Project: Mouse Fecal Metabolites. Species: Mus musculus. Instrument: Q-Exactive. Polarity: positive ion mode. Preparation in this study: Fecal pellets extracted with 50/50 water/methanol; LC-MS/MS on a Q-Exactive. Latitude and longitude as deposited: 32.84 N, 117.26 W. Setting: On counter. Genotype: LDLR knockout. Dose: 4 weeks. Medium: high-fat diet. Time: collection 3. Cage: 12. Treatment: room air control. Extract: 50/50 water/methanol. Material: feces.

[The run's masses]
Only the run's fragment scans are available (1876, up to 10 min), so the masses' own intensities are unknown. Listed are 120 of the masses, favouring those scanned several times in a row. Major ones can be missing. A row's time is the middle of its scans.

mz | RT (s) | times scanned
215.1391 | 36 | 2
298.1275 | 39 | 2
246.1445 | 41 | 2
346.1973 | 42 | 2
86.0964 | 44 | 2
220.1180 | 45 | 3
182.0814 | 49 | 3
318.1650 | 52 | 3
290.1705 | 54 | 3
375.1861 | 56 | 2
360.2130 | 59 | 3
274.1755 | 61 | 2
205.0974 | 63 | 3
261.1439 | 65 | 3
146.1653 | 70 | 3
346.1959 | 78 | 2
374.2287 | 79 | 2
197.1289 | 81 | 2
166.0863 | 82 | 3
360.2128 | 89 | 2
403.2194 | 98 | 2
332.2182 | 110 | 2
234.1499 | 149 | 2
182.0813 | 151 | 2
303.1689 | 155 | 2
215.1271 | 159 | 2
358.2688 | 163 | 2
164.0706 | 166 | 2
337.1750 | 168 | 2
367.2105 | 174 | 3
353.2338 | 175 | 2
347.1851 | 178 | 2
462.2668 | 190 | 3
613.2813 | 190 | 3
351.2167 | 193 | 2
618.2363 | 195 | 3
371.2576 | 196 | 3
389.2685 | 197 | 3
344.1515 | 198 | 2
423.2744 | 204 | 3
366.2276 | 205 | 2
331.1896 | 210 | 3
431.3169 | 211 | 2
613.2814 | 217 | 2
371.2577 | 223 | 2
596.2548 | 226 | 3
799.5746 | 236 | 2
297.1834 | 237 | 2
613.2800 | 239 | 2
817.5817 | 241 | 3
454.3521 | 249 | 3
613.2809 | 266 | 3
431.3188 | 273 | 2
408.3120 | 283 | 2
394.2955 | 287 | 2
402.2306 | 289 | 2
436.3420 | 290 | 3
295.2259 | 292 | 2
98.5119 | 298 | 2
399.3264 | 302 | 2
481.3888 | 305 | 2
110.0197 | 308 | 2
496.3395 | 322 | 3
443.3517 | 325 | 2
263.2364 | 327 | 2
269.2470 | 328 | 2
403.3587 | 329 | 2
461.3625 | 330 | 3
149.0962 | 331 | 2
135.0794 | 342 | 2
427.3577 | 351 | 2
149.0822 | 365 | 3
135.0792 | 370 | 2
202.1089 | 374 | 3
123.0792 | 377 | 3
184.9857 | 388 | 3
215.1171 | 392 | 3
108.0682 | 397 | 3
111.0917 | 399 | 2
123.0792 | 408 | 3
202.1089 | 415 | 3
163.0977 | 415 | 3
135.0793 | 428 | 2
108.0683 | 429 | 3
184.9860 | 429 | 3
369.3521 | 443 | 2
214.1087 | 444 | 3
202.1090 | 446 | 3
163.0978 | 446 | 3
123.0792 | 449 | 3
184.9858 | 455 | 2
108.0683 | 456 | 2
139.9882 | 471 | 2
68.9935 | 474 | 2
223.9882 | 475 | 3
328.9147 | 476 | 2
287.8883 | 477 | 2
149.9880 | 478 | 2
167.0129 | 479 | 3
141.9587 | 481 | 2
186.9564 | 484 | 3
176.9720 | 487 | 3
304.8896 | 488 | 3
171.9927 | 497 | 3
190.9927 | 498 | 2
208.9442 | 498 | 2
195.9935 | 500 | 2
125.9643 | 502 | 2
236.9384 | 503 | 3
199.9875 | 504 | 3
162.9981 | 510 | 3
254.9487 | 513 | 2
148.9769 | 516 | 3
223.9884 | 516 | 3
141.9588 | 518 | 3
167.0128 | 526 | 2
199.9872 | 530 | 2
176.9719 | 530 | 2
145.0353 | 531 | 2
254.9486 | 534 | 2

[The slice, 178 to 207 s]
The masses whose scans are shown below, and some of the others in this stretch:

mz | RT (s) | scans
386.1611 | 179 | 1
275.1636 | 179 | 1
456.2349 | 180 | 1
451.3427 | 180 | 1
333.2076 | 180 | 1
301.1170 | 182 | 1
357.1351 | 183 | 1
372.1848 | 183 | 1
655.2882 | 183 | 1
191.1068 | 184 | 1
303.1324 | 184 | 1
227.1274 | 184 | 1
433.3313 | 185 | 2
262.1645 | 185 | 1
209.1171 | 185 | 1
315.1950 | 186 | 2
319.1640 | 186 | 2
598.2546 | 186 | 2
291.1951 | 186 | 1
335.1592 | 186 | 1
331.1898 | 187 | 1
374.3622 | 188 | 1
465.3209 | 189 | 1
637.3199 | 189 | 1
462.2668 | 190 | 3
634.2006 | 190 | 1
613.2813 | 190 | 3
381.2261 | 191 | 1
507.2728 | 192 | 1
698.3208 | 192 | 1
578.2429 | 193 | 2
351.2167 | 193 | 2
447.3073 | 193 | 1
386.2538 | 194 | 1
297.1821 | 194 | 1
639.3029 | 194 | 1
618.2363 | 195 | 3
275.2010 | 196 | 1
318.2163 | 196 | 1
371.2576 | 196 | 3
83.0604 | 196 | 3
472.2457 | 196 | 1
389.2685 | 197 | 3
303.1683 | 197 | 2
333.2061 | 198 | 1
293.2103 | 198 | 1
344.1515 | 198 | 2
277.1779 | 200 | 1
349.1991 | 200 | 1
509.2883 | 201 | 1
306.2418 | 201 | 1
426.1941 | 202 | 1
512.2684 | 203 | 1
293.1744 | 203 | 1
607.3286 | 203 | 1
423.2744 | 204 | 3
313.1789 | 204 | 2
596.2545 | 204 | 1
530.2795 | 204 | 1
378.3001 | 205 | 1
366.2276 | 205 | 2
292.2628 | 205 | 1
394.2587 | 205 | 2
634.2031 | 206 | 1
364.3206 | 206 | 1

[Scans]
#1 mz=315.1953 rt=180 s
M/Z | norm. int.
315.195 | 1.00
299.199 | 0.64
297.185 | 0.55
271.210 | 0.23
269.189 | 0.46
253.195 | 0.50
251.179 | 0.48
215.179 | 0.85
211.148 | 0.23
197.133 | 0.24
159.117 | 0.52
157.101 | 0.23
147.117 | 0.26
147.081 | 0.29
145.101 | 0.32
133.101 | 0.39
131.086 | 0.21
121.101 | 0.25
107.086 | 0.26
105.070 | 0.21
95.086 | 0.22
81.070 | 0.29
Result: Composition C20H27O3+; not identified further. Estimated probability 1.00.
Peaks: 81.070 C6H9+; 95.086 C7H11+; 105.070 C8H9+; 107.086 C8H11+; 121.101 C9H13+ (C11H14O3 lost); 131.086 C10H11+ (C10H16O3 lost); 133.101 C10H13+ (C10H14O3 lost); 145.101 C11H13+ (C9H14O3 lost); 147.081 C10H11O+ (C10H16O2 lost); 147.117 C11H15+ (C9H12O3 lost); 157.101 C12H13+ (C8H14O3 lost); 159.117 C12H15+ (C8H12O3 lost); 197.133 C15H17+ (C5H10O3 lost); 211.148 C16H19+ (C4H8O3 lost); 215.179 C16H23+ (C4H4O3 lost); 251.179 C19H23+ (CH2O2 + H2O lost); 253.195 C19H25+ (CH2O3 lost); 269.189 C19H25O+ (CH2O2 lost); 297.185 C20H25O2+ (H2O lost); 315.195 C20H27O3+ (precursor)

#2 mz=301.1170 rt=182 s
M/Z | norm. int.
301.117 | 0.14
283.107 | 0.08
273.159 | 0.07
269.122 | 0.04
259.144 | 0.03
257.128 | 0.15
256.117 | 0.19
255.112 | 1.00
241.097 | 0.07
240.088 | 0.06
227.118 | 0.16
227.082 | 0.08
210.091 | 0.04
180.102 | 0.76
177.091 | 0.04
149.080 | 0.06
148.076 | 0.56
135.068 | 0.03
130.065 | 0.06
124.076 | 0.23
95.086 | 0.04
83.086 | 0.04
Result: C16H17N2O4+; most likely C16H16N2O4 as [M+H]+. No structure assigned. Estimated probability 0.92.
Peaks: 124.076 C7H10NO+ (C9H7NO3 lost); 130.065 C9H8N+ (C7H9NO4 lost); 148.076 C9H10NO+ (C7H7NO3 lost); 177.091 C11H13O2+ (C5H4N2O2 lost); 180.102 C10H14NO2+ (C6H3NO2 lost); 227.082 C13H11N2O2+ (C3H6O2 lost); 227.118 C14H15N2O+ (C2H2O3 lost); 241.097 C14H13N2O2+ (C2H4O2 lost); 255.112 C15H15N2O2+ (CH2O2 lost); 257.128 C15H17N2O2+ (CO2 lost); 283.107 C16H15N2O3+ (H2O lost); 301.117 C16H17N2O4+ (precursor)

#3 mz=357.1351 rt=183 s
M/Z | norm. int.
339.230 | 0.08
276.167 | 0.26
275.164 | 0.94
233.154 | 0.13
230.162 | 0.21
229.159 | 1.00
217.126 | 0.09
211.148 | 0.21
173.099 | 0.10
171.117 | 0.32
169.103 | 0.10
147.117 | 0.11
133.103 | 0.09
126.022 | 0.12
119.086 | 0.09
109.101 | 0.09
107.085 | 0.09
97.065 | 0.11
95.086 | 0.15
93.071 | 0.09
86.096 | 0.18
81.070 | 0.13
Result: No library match. Formula: undetermined. Low-mass fragments fit 171.117 C13H15+, 147.117 C11H15+, 119.086 C9H11+, 109.101 C8H13+, 107.085 C8H11+, 95.086 C7H11+, 93.071 C7H9+, 86.096 C5H12N+, 81.070 C6H9+. Possible markers: 86.096 (leucine or isoleucine immonium).

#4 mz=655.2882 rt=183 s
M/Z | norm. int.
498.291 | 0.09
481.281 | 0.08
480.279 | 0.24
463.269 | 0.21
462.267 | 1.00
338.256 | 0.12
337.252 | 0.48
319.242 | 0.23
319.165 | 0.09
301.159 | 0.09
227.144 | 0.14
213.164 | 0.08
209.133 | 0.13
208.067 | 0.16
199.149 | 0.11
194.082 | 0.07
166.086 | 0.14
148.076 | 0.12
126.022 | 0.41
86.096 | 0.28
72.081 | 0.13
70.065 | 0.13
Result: C28H51N2O11S2+; most likely C28H47NO11S2 as [M+NH4]+. No structure assigned. Estimated probability 0.74.
Peaks: 70.065 C4H8N+; 72.081 C4H10N+; 86.096 C5H12N+; 126.022 C2H8NO3S+; 148.076 C9H10NO+; 166.086 C9H12NO2+; 194.082 C10H12NO3+; 199.149 C15H19+; 208.067 C10H12N2OS+•; 213.164 C16H21+; 227.144 C16H19O+; 319.165 C17H23N2O4+

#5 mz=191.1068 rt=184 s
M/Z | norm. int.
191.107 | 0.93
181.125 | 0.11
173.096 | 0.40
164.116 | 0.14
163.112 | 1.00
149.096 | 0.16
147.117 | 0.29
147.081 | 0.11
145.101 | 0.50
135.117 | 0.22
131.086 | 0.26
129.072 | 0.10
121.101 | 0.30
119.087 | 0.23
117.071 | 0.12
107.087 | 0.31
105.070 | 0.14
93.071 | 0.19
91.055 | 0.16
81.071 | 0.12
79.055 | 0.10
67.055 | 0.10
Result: Composition C12H15O2+; not identified further. Estimated probability 1.00.
Peaks: 67.055 C5H7+ (C7H8O2 lost); 79.055 C6H7+ (C6H8O2 lost); 81.071 C6H9+ (C6H6O2 lost); 91.055 C7H7+ (C5H8O2 lost); 93.071 C7H9+ (C5H6O2 lost); 105.070 C8H9+ (C4H6O2 lost); 121.101 C9H13+ (C3H2O2 lost); 131.086 C10H11+ (C2H4O2 lost); 135.117 C10H15+ (C2O2 lost); 145.101 C11H13+ (CH2O2 lost); 147.081 C10H11O+ (C2H4O lost); 147.117 C11H15+ (CO2 lost); 149.096 C10H13O+ (C2H2O lost); 163.112 C11H15O+ (CO lost); 173.096 C12H13O+ (H2O lost); 191.107 C12H15O2+ (precursor)

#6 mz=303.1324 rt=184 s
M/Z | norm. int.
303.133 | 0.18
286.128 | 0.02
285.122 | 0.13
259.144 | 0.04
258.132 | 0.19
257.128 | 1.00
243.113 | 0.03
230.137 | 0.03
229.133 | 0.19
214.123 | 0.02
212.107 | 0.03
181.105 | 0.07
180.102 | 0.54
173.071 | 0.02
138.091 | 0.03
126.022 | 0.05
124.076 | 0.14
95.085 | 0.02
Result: C16H19N2O4+; most likely C16H18N2O4 as [M+H]+. No structure assigned. Estimated probability 0.92.
Peaks: 124.076 C7H10NO+ (C9H9NO3 lost); 180.102 C10H14NO2+ (C6H5NO2 lost); 229.133 C14H17N2O+ (C2H2O3 lost); 257.128 C15H17N2O2+ (CH2O2 lost); 285.122 C16H17N2O3+ (H2O lost); 303.133 C16H19N2O4+ (precursor)
Candidates for C16H18N2O4 [M+H]+, with the chance of each: C=CC1=C(C)C(=CC2=C(C)C(CCC(=O)O)C(=O)N2)NC1=O 17%; none of these 83%

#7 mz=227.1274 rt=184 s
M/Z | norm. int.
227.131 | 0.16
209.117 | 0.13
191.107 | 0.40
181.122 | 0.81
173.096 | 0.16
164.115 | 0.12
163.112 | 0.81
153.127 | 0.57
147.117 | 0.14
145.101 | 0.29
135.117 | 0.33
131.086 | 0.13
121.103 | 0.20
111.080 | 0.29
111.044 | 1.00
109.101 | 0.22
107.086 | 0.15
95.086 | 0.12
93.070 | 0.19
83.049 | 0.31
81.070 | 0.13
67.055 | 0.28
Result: Composition C12H19O4+; not identified further. Possibly formed in the source. Estimated probability 1.00.
Peaks: 67.055 C5H7+ (C7H12O4 lost); 81.070 C6H9+ (C6H10O4 lost); 83.049 C5H7O+ (C7H12O3 lost); 93.070 C7H9+ (C5H10O4 lost); 95.086 C7H11+ (C5H8O4 lost); 107.086 C8H11+ (C4H8O4 lost); 109.101 C8H13+ (C4H6O4 lost); 111.044 C6H7O2+ (C6H12O2 lost); 111.080 C7H11O+ (C5H8O3 lost); 131.086 C10H11+; 135.117 C10H15+ (C2H4O4 lost); 145.101 C11H13+; 147.117 C11H15+ (CH4O4 lost); 153.127 C10H17O+ (C2H2O3 lost); 163.112 C11H15O+ (CH2O2 + H2O lost); 173.096 C12H13O+ (3 H2O lost); 181.122 C11H17O2+ (CH2O2 lost); 191.107 C12H15O2+ (2 H2O lost); 209.117 C12H17O3+ (H2O lost)

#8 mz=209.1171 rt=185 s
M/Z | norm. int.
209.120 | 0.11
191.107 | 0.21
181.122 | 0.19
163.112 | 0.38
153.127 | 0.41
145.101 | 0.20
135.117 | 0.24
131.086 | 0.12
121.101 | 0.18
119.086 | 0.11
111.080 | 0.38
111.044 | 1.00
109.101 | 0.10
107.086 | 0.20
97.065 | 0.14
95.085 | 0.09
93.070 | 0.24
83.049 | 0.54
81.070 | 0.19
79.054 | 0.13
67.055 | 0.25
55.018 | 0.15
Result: Composition C12H17O3+; not identified further. Possibly formed in the source. Estimated probability 1.00.
Peaks: 55.018 C3H3O+ (C9H14O2 lost); 67.055 C5H7+ (C7H10O3 lost); 79.054 C6H7+ (C6H10O3 lost); 81.070 C6H9+ (C6H8O3 lost); 83.049 C5H7O+ (C7H10O2 lost); 93.070 C7H9+ (C5H8O3 lost); 95.085 C7H11+ (C5H6O3 lost); 97.065 C6H9O+ (C6H8O2 lost); 107.086 C8H11+ (C4H6O3 lost); 109.101 C8H13+ (C4H4O3 lost); 111.044 C6H7O2+ (C6H10O lost); 111.080 C7H11O+ (C5H6O2 lost); 119.086 C9H11+ (C3H6O3 lost); 121.101 C9H13+ (C3H4O3 lost); 131.086 C10H11+ (C2H6O3 lost); 135.117 C10H15+ (C2H2O3 lost); 145.101 C11H13+ (CH2O2 + H2O lost); 153.127 C10H17O+ (C2O2 lost); 163.112 C11H15O+ (CH2O2 lost); 181.122 C11H17O2+ (CO lost); 191.107 C12H15O2+ (H2O lost)

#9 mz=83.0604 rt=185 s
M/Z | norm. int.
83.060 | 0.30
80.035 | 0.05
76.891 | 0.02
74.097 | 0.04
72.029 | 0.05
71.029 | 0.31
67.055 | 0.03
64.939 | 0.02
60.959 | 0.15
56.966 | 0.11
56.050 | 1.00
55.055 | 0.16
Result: C4H7N2+; most likely C4H6N2 as [M+H]+. No structure assigned. Estimated probability 0.95.
Peaks: 56.050 C3H6N+ (HCN lost); 83.060 C4H7N2+ (precursor)
Candidates for C4H6N2 [M+H]+, with the chance of each: Fomepizole, Cc1cn[nH]c1 48%; 4-methylimidazole, Cc1cnc[nH]1 6%; none of these 46%

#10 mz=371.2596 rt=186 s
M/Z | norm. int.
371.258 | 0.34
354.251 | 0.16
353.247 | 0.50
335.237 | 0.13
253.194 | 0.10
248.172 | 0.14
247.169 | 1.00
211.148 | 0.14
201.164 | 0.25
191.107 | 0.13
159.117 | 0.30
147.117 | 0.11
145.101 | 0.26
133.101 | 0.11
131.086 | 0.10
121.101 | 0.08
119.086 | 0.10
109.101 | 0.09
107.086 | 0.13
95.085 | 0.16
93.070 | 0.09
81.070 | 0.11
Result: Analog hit: Cygnocholic acid | CC(CCC(=O)O)C1CC(O)C2C3C(O)CC4CC(O)CCC4(C)C3CCC12C | [M+H-2H2O]+ | delta -2.0157 | -H2. That gives C24H35O3+. The link is tentative.
Peaks: 93.070 C7H9+; 95.085 C7H11+; 107.086 C8H11+; 109.101 C8H13+; 119.086 C9H11+; 121.101 C9H13+; 131.086 C10H11+; 133.101 C10H13+; 145.101 C11H13+; 147.117 C11H15+; 159.117 C12H15+; 191.107 C12H15O2+ (C12H20O lost); 201.164 C15H21+ (C9H14O3 lost); 211.148 C16H19+ (C8H16O3 lost); 247.169 C16H23O2+ (C8H12O lost); 253.194 C19H25+ (C5H10O3 lost); 335.237 C24H31O+ (2 H2O lost); 353.247 C24H33O2+ (H2O lost); 371.258 C24H35O3+ (precursor)

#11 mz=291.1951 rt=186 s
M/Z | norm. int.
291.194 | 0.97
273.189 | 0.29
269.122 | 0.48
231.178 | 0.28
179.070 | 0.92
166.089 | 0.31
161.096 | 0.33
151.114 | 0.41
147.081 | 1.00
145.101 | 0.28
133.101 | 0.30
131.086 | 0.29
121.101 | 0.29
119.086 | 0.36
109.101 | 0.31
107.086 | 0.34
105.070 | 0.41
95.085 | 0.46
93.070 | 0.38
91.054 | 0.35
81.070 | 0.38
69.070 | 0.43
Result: Composition C18H27O3+; not identified further. Estimated probability 1.00.
Peaks: 69.070 C5H9+; 81.070 C6H9+; 91.054 C7H7+; 93.070 C7H9+ (C11H18O3 lost); 95.085 C7H11+ (C11H16O3 lost); 105.070 C8H9+ (C10H18O3 lost); 107.086 C8H11+ (C10H16O3 lost); 109.101 C8H13+ (C10H14O3 lost); 119.086 C9H11+ (C9H16O3 lost); 121.101 C9H13+ (C9H14O3 lost); 131.086 C10H11+ (C8H16O3 lost); 133.101 C10H13+ (C8H14O3 lost); 145.101 C11H13+ (C7H14O3 lost); 147.081 C10H11O+ (C8H16O2 lost); 161.096 C11H13O+ (C7H14O2 lost); 179.070 C10H11O3+ (C8H16 lost); 291.194 C18H27O3+ (precursor)

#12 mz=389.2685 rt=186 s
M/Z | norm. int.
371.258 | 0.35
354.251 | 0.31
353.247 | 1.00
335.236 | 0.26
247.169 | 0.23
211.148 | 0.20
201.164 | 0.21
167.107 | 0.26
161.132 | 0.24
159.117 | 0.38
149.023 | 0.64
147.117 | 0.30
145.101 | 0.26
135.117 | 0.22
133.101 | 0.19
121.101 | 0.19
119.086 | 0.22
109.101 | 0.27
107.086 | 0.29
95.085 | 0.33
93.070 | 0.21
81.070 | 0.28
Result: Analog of 9-acetyl-17-hydroxy-10,14-dimethyl-20-oxahexacyclo[11.9.0.0<2,10>.0<4,9>.0<14, 19>.0<19,21>]docosane (CC(=O)C12CCCCC1CC1C3CC4OC45CC(O)CCC5(C)C3CCC12C); mass difference +1.9793, +O -CH2. That gives C24H36O4 ([M+H]+). Treat the relationship as a lead only.
Peaks: 81.070 C6H9+; 93.070 C7H9+; 95.085 C7H11+; 107.086 C8H11+; 109.101 C8H13+; 119.086 C9H11+; 121.101 C9H13+; 133.101 C10H13+; 135.117 C10H15+; 145.101 C11H13+; 147.117 C11H15+; 159.117 C12H15+; 161.132 C12H17+; 201.164 C15H21+ (C9H16O4 lost); 211.148 C16H19+ (C8H18O4 lost); 335.236 C24H31O+ (3 H2O lost); 353.247 C24H33O2+ (2 H2O lost); 371.258 C24H35O3+ (H2O lost)

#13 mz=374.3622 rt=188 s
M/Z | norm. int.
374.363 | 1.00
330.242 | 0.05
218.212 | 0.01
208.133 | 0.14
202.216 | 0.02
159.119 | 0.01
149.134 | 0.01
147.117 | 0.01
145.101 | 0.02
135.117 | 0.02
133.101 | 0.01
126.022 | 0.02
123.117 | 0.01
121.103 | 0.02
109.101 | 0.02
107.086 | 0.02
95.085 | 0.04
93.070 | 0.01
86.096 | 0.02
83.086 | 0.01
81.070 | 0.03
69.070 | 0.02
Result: Ion formula probably C22H48NO3+. The call may need more than this one scan.

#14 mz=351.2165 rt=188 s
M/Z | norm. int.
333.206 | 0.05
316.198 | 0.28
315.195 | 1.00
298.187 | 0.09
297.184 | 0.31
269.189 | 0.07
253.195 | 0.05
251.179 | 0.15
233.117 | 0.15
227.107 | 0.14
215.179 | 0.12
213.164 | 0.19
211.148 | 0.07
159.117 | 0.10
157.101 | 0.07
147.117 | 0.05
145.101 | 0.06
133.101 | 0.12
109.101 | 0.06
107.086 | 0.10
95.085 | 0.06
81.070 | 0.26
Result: C20H31O5+; most likely C20H30O5 as [M+H]+. No structure assigned. Estimated probability 0.96.
Peaks: 81.070 C6H9+; 95.085 C7H11+; 107.086 C8H11+; 109.101 C8H13+; 133.101 C10H13+; 145.101 C11H13+; 147.117 C11H15+; 157.101 C12H13+ (C8H18O5 lost); 159.117 C12H15+ (C8H16O5 lost); 213.164 C16H21+ (C4H10O5 lost); 215.179 C16H23+ (C4H8O5 lost); 233.117 C14H17O3+ (C6H14O2 lost); 251.179 C19H23+; 253.195 C19H25+; 269.189 C19H25O+; 297.184 C20H25O2+ (3 H2O lost); 315.195 C20H27O3+ (2 H2O lost); 333.206 C20H29O4+ (H2O lost)

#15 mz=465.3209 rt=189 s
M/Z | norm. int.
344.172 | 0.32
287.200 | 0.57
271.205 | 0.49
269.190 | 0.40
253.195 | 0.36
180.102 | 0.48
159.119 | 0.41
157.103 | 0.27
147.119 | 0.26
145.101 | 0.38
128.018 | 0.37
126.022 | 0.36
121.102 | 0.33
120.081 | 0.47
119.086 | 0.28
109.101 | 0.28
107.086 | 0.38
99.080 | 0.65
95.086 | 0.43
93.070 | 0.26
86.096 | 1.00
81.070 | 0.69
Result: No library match. Formula: undetermined. Low-mass fragments fit 145.101 C11H13+, 121.102 C9H13+, 120.081 C8H10N+, 119.086 C9H11+, 109.101 C8H13+, 107.086 C8H11+, 95.086 C7H11+, 93.070 C7H9+, 86.096 C5H12N+, 81.070 C6H9+. Possible markers: 120.081 (phenylalanine immonium), 86.096 (leucine or isoleucine immonium).

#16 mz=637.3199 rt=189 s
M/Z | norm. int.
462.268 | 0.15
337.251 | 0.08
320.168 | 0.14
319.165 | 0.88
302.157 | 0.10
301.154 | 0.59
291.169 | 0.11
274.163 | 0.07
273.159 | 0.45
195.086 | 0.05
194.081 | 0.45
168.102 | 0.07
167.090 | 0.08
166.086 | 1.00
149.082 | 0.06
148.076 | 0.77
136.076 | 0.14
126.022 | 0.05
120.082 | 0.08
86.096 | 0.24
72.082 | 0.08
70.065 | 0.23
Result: Ion formula probably C34H45N4O8+. Estimated probability 0.51.
Peaks: 70.065 C4H8N+; 72.082 C4H10N+; 86.096 C5H12N+; 136.076 C8H10NO+; 148.076 C9H10NO+; 166.086 C9H12NO2+; 168.102 C9H14NO2+; 194.081 C10H12NO3+; 273.159 C16H21N2O2+; 291.169 C16H23N2O3+; 301.154 C17H21N2O3+; 319.165 C17H23N2O4+; 337.251 C24H33O+

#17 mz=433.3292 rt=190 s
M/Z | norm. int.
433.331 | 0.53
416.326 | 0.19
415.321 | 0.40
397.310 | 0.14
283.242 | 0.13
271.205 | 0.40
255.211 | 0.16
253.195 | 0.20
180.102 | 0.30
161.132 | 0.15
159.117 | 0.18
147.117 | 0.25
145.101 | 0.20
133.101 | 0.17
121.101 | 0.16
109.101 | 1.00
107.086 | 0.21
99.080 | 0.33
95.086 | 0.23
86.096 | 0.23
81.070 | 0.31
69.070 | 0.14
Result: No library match. Formula: undetermined. Mass differences fit H2O to 415.321, 2 H2O to 397.310. Low-mass fragments fit 161.132 C12H17+, 159.117 C12H15+, 147.117 C11H15+, 145.101 C11H13+, 133.101 C10H13+, 121.101 C9H13+, 109.101 C8H13+, 107.086 C8H11+, 95.086 C7H11+, 86.096 C5H12N+, 81.070 C6H9+, 69.070 C5H9+. Possible markers: 86.096 (leucine or isoleucine immonium).

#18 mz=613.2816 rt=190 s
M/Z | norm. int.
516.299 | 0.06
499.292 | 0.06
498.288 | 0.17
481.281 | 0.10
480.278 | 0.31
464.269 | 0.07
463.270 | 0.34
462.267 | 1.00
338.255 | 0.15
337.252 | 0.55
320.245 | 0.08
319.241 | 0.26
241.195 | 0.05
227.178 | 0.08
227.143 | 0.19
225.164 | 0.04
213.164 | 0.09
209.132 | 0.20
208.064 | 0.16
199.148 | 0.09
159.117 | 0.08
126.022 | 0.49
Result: Tentatively 3-Sulfocholyltaurine, CC(CCC(=O)NCCS(=O)(=O)O)C1CCC2C3C(O)CC4CC(OS(=O)(=O)O)CCC4(C)C3CC(O)C12C or a related isomer (C26H45NO10S2, [M+NH4]+). Estimated probability 0.52. Likely class: Steroids and steroid derivatives.
Peaks: 126.022 C2H8NO3S+; 159.117 C12H15+; 199.148 C15H19+; 208.064 C7H14NO4S+; 213.164 C16H21+; 225.164 C17H21+; 227.143 C16H19O+; 227.178 C17H23+; 241.195 C18H25+; 462.267 C22H40NO9+ (C4H9NOS2 lost); 498.288 C23H48NO6S2+ (C3HNO4 lost); 516.299 C26H46NO7S+ (H3NO3S lost)
Candidates for C26H45NO10S2 [M+NH4]+, with the chance of each: 3-Sulfocholyltaurine, CC(CCC(=O)NCCS(=O)(=O)O)C1CCC2C3C(O)CC4CC(OS(=O)(=O)O)CCC4(C)C3CC(O)C12C 28%; CC(CCC(=O)NCCS(=O)(=O)O)C1CCC2C3C(OS(=O)(=O)O)CC4CC(O)CCC4(C)C3CC(O)C12C 14%; CC(CCC(=O)NCCS(=O)(=O)O)C1CCC2C3C(O)CC4CC(O)CCC4(C)C3CC(OS(=O)(=O)O)C12C (in silico) 3%; none of these 55%

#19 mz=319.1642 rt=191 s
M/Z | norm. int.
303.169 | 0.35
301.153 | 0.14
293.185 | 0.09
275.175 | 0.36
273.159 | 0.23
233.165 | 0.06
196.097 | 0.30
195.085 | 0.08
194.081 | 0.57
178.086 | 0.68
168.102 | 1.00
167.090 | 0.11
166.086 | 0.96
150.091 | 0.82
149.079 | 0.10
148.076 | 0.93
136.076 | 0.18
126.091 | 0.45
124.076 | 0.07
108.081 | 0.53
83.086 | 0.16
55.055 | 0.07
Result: Composition C17H23N2O4+; not identified further. Estimated probability 0.99.
Peaks: 55.055 C4H7+; 83.086 C6H11+; 108.081 C7H10N+; 124.076 C7H10NO+ (C10H13NO3 lost); 126.091 C7H12NO+ (C10H11NO3 lost); 136.076 C8H10NO+ (C9H13NO3 lost); 148.076 C9H10NO+ (C8H13NO3 lost); 150.091 C9H12NO+ (C8H11NO3 lost); 166.086 C9H12NO2+ (C8H11NO2 lost); 168.102 C9H14NO2+ (C8H9NO2 lost); 178.086 C10H12NO2+ (C7H11NO2 lost); 194.081 C10H12NO3+ (C7H11NO lost); 196.097 C10H14NO3+ (C7H9NO lost); 233.165 C14H21N2O+ (C3H2O3 lost); 273.159 C16H21N2O2+ (CH2O2 lost); 275.175 C16H23N2O2+ (CO2 lost); 301.153 C17H21N2O3+ (H2O lost)

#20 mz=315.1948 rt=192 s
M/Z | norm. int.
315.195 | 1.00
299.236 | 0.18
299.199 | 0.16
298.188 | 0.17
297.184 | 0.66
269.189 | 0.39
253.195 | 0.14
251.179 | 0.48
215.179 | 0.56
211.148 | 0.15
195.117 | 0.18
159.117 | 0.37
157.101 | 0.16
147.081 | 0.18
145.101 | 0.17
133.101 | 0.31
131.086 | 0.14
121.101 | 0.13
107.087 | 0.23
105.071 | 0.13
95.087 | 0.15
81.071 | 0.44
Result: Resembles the [M+H-H2O]+ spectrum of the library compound (CC1(C(=O)O)CCCC2(C)C1CCC13CC(CCC21)C1(CO)OC31, m/z 317.2111); the precursor differs by -H2. That gives C20H27O3+. The link is tentative.
Peaks: 121.101 C9H13+ (C11H14O3 lost); 131.086 C10H11+ (C10H16O3 lost); 133.101 C10H13+ (C10H14O3 lost); 145.101 C11H13+ (C9H14O3 lost); 157.101 C12H13+ (C8H14O3 lost); 159.117 C12H15+ (C8H12O3 lost); 195.117 C15H15+ (C5H12O3 lost); 211.148 C16H19+ (C4H8O3 lost); 215.179 C16H23+ (C4H4O3 lost); 251.179 C19H23+ (CH2O2 + H2O lost); 253.195 C19H25+ (CH2O3 lost); 269.189 C19H25O+ (CH2O2 lost); 297.184 C20H25O2+ (H2O lost); 315.195 C20H27O3+ (precursor)

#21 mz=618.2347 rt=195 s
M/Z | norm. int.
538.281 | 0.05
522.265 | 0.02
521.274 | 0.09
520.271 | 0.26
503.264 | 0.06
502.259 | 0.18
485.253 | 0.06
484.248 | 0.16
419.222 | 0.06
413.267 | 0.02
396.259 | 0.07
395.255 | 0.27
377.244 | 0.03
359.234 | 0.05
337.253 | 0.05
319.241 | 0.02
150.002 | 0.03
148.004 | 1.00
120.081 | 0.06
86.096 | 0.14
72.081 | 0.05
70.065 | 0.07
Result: Elutes with scan 18, and the two masses fit one molecule, C26H45NO10S2, as [M+NH4]+ there and [M+Na]+ here. That would make the ion C26H45NNaO10S2+.
Peaks: 70.065 C4H8N+; 72.081 C4H10N+; 86.096 C5H12N+; 120.081 C8H10N+; 520.271 C26H43NNaO6S+ (H2O4S lost); 538.281 C26H45NNaO7S+ (SO3 lost)

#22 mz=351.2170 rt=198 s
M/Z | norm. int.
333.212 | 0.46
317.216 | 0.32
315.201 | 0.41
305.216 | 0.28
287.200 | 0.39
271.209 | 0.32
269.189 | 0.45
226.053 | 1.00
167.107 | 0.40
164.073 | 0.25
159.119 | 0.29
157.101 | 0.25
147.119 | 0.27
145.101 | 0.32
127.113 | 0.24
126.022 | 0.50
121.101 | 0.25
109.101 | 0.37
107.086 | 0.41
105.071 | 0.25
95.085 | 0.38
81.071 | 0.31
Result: Composition C20H31O5+; not identified further.

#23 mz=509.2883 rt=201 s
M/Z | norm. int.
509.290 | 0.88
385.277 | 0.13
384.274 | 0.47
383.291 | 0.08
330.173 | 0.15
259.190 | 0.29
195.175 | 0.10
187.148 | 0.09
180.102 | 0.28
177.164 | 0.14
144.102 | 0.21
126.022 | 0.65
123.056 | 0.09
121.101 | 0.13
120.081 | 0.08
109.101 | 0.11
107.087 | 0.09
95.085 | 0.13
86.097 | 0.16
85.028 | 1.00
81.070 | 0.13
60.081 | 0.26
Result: C23H45N2O8S+; most likely C23H44N2O8S as [M+H]+. No structure assigned. Estimated probability 0.95. Likely class: Fatty Acyls.
Peaks: 60.081 C3H10N+; 81.070 C6H9+; 85.028 C4H5O2+; 86.097 C5H12N+; 95.085 C7H11+; 107.087 C8H11+; 109.101 C8H13+; 120.081 C8H10N+; 121.101 C9H13+; 123.056 C6H7N2O+; 126.022 C2H8NO3S+; 144.102 C7H14NO2+; 177.164 C13H21+; 180.102 C10H14NO2+; 187.148 C14H19+; 195.175 C13H23O+; 259.190 C14H27O4+; 330.173 C16H28NO4S+ (C7H17NO4 lost); 383.291 C21H39N2O4+ (C2H6O4S lost); 384.274 C21H38NO5+ (C2H7NO3S lost); 509.290 C23H45N2O8S+ (precursor)
Candidates for C23H44N2O8S [M+H]+, with the chance of each: C[N+](C)(C)CC(CC(=O)[O-])OC(=O)CCCCCCCCCCCCC(=O)NCCS(=O)(=O)O (in silico) 22%; none of these 78%

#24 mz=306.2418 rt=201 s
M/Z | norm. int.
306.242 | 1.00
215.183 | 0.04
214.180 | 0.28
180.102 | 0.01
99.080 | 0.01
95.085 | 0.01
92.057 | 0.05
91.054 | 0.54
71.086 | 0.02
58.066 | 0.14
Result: C19H32NO2+; most likely C19H32NO2 as [M]+. No structure assigned. Estimated probability 0.97. Likely class: Benzene and substituted derivatives.
Peaks: 58.066 C3H8N+; 91.054 C7H7+; 214.180 C12H24NO2+ (C7H8 lost); 306.242 C19H32NO2+ (precursor)
Candidates for C19H32NO2 [M]+, with the chance of each: C[N+](C)(CCCCCCCCCC(=O)O)Cc1ccccc1 (in silico) 21%; none of these 79%

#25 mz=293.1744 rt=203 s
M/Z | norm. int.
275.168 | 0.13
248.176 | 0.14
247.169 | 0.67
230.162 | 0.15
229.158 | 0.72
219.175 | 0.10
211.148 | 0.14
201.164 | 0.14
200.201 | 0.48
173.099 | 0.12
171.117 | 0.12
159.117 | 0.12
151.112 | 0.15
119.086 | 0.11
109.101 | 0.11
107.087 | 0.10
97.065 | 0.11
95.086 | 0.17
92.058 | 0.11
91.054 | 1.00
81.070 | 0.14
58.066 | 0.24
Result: Composition C17H25O4+; not identified further. Estimated probability 0.99.
Peaks: 81.070 C6H9+; 91.054 C7H7+; 95.086 C7H11+ (C10H14O4 lost); 97.065 C6H9O+ (C11H16O3 lost); 109.101 C8H13+ (C9H12O4 lost); 119.086 C9H11+ (C8H14O4 lost); 151.112 C10H15O+ (C7H10O3 lost); 159.117 C12H15+ (C5H10O4 lost); 171.117 C13H15+ (C4H10O4 lost); 201.164 C15H21+ (C2H4O4 lost); 211.148 C16H19+; 219.175 C15H23O+ (C2H2O3 lost); 229.158 C16H21O+ (CH2O2 + H2O lost); 247.169 C16H23O2+ (CH2O2 lost); 248.176 C16H24O2+•

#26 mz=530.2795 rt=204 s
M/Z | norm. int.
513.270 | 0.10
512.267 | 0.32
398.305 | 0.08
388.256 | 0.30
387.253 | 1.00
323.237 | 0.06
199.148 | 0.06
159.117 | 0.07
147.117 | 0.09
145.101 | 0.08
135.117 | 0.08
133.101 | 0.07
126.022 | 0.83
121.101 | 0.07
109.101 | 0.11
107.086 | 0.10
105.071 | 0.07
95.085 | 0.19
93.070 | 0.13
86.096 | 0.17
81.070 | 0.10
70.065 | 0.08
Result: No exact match. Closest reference: a known compound, CC(CCC(=O)NCCS(=O)(=O)O)C1CCC2C3C=CC4CC(=O)CCC4(C)C3CC(O)C12C ([M+H]+ 496.2727), shifted by +34.0055 (+H2O2). Likely C26H43NO8S, observed as [M+H]+. Treat the relationship as a lead only.
Peaks: 70.065 C4H8N+; 81.070 C6H9+; 86.096 C5H12N+; 93.070 C7H9+; 95.085 C7H11+; 105.071 C8H9+; 107.086 C8H11+; 109.101 C8H13+; 121.101 C9H13+; 126.022 C2H8NO3S+; 133.101 C10H13+; 145.101 C11H13+; 147.117 C11H15+; 159.117 C12H15+; 199.148 C15H19+; 387.253 C24H35O4+; 512.267 C26H42NO7S+ (H2O lost)

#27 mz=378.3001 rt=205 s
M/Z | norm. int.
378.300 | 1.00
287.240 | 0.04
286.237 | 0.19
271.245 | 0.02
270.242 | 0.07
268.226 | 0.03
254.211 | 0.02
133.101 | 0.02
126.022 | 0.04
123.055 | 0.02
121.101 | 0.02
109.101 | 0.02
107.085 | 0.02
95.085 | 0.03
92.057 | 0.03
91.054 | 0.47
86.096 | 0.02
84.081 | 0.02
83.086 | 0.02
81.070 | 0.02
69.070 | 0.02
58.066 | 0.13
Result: Composition C23H40NO3+; not identified further. Estimated probability 1.00.
Peaks: 58.066 C3H8N+; 81.070 C6H9+; 91.054 C7H7+; 95.085 C7H11+; 107.085 C8H11+; 109.101 C8H13+; 268.226 C16H30NO2+ (C7H10O lost); 270.242 C16H32NO2+ (C7H8O lost); 286.237 C16H32NO3+ (C7H8 lost); 378.300 C23H40NO3+ (precursor)

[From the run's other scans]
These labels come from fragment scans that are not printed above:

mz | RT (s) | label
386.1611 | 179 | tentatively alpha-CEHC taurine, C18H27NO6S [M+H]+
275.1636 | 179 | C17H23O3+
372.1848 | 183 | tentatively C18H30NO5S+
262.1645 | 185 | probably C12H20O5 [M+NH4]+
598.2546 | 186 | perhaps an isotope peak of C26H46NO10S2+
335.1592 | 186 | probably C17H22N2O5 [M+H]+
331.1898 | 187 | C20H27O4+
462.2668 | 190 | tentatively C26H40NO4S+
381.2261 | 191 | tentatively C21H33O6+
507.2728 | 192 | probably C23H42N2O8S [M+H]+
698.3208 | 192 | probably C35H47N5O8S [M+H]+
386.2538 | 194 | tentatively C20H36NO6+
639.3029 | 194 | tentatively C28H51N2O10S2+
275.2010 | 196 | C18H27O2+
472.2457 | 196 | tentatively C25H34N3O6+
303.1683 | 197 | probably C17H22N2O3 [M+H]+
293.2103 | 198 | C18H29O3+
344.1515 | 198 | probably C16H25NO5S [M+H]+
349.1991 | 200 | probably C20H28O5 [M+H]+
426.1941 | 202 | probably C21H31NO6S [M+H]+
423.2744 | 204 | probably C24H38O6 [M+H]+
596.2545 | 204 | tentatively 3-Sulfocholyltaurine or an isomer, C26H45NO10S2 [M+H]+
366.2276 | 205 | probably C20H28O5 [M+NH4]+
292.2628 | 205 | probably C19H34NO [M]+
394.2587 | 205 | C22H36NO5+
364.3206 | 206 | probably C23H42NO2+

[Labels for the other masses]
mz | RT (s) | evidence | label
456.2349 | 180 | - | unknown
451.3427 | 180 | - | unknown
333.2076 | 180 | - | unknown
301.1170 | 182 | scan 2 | probably C16H16N2O4 [M+H]+
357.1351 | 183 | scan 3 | unknown
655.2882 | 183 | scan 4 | probably C28H47NO11S2 [M+NH4]+
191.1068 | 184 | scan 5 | C12H15O2+
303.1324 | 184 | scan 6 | probably C16H18N2O4 [M+H]+
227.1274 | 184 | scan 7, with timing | probably [M+H-H2O]+ of the molecule that gives 262.1645 (C12H20O5)
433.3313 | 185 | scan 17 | unknown
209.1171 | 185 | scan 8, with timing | probably [M+H-2H2O]+ of the molecule that gives 262.1645 (C12H20O5)
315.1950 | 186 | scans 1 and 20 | C20H27O3+
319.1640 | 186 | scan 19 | C17H23N2O4+
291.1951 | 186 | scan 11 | C18H27O3+
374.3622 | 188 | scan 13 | tentatively C22H48NO3+
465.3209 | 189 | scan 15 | unknown
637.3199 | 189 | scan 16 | tentatively C34H45N4O8+
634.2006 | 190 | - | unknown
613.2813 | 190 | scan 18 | tentatively 3-Sulfocholyltaurine or an isomer, C26H45NO10S2 [M+NH4]+
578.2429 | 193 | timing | probably [M+H-H2O]+ of the molecule that gives 613.2813 (tentatively 3-Sulfocholyltaurine or an isomer)
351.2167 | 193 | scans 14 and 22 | probably C20H30O5 [M+H]+
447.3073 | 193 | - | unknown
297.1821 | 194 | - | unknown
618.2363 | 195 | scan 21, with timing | probably [M+Na]+ of the molecule that gives 613.2813 (tentatively 3-Sulfocholyltaurine or an isomer)
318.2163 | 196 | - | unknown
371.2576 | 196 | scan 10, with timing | probably [M+H-H2O]+ of the molecule that gives 389.2685 (C24H36O4)
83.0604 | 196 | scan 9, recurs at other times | probably C4H6N2 [M+H]+ (perhaps background, or a peak's tail)
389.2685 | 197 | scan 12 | probably C24H36O4 [M+H]+
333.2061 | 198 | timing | probably [M+H-H2O]+ of the molecule that gives 351.2167 (C20H30O5)
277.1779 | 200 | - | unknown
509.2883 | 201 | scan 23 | probably C23H44N2O8S [M+H]+
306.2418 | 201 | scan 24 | probably C19H32NO2 [M]+
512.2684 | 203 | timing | probably [M+H-H2O]+ of the molecule that gives 530.2795 (C26H43NO8S)
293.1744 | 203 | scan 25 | C17H25O4+
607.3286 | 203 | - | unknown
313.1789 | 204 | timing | probably [M+H-2H2O]+ of the molecule that gives 349.1991 (C20H28O5)
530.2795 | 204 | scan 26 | probably C26H43NO8S [M+H]+
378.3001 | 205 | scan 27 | C23H40NO3+
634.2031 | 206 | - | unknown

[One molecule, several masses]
- At 185 s, 3 masses probably come from one molecule, C12H20O5: 262.1645 [M+NH4]+, 227.1274 [M+H-H2O]+ and 209.1171 [M+H-2H2O]+.
- At 190 s, 3 masses probably come from one molecule, tentatively 3-Sulfocholyltaurine or an isomer (C26H45NO10S2): 613.2813 [M+NH4]+, 618.2363 [M+Na]+ and 578.2429 [M+H-H2O]+.
- At 193 s, 2 masses probably come from one molecule, C20H30O5: 351.2167 [M+H]+ and 333.2061 [M+H-H2O]+.
- At 197 s, 2 masses probably come from one molecule, C24H36O4: 389.2685 [M+H]+ and 371.2576 [M+H-H2O]+.
- At 200 s, 2 masses probably come from one molecule, C20H28O5: 349.1991 [M+H]+ and 313.1789 [M+H-2H2O]+.
- At 204 s, 2 masses probably come from one molecule, C26H43NO8S: 530.2795 [M+H]+ and 512.2684 [M+H-H2O]+.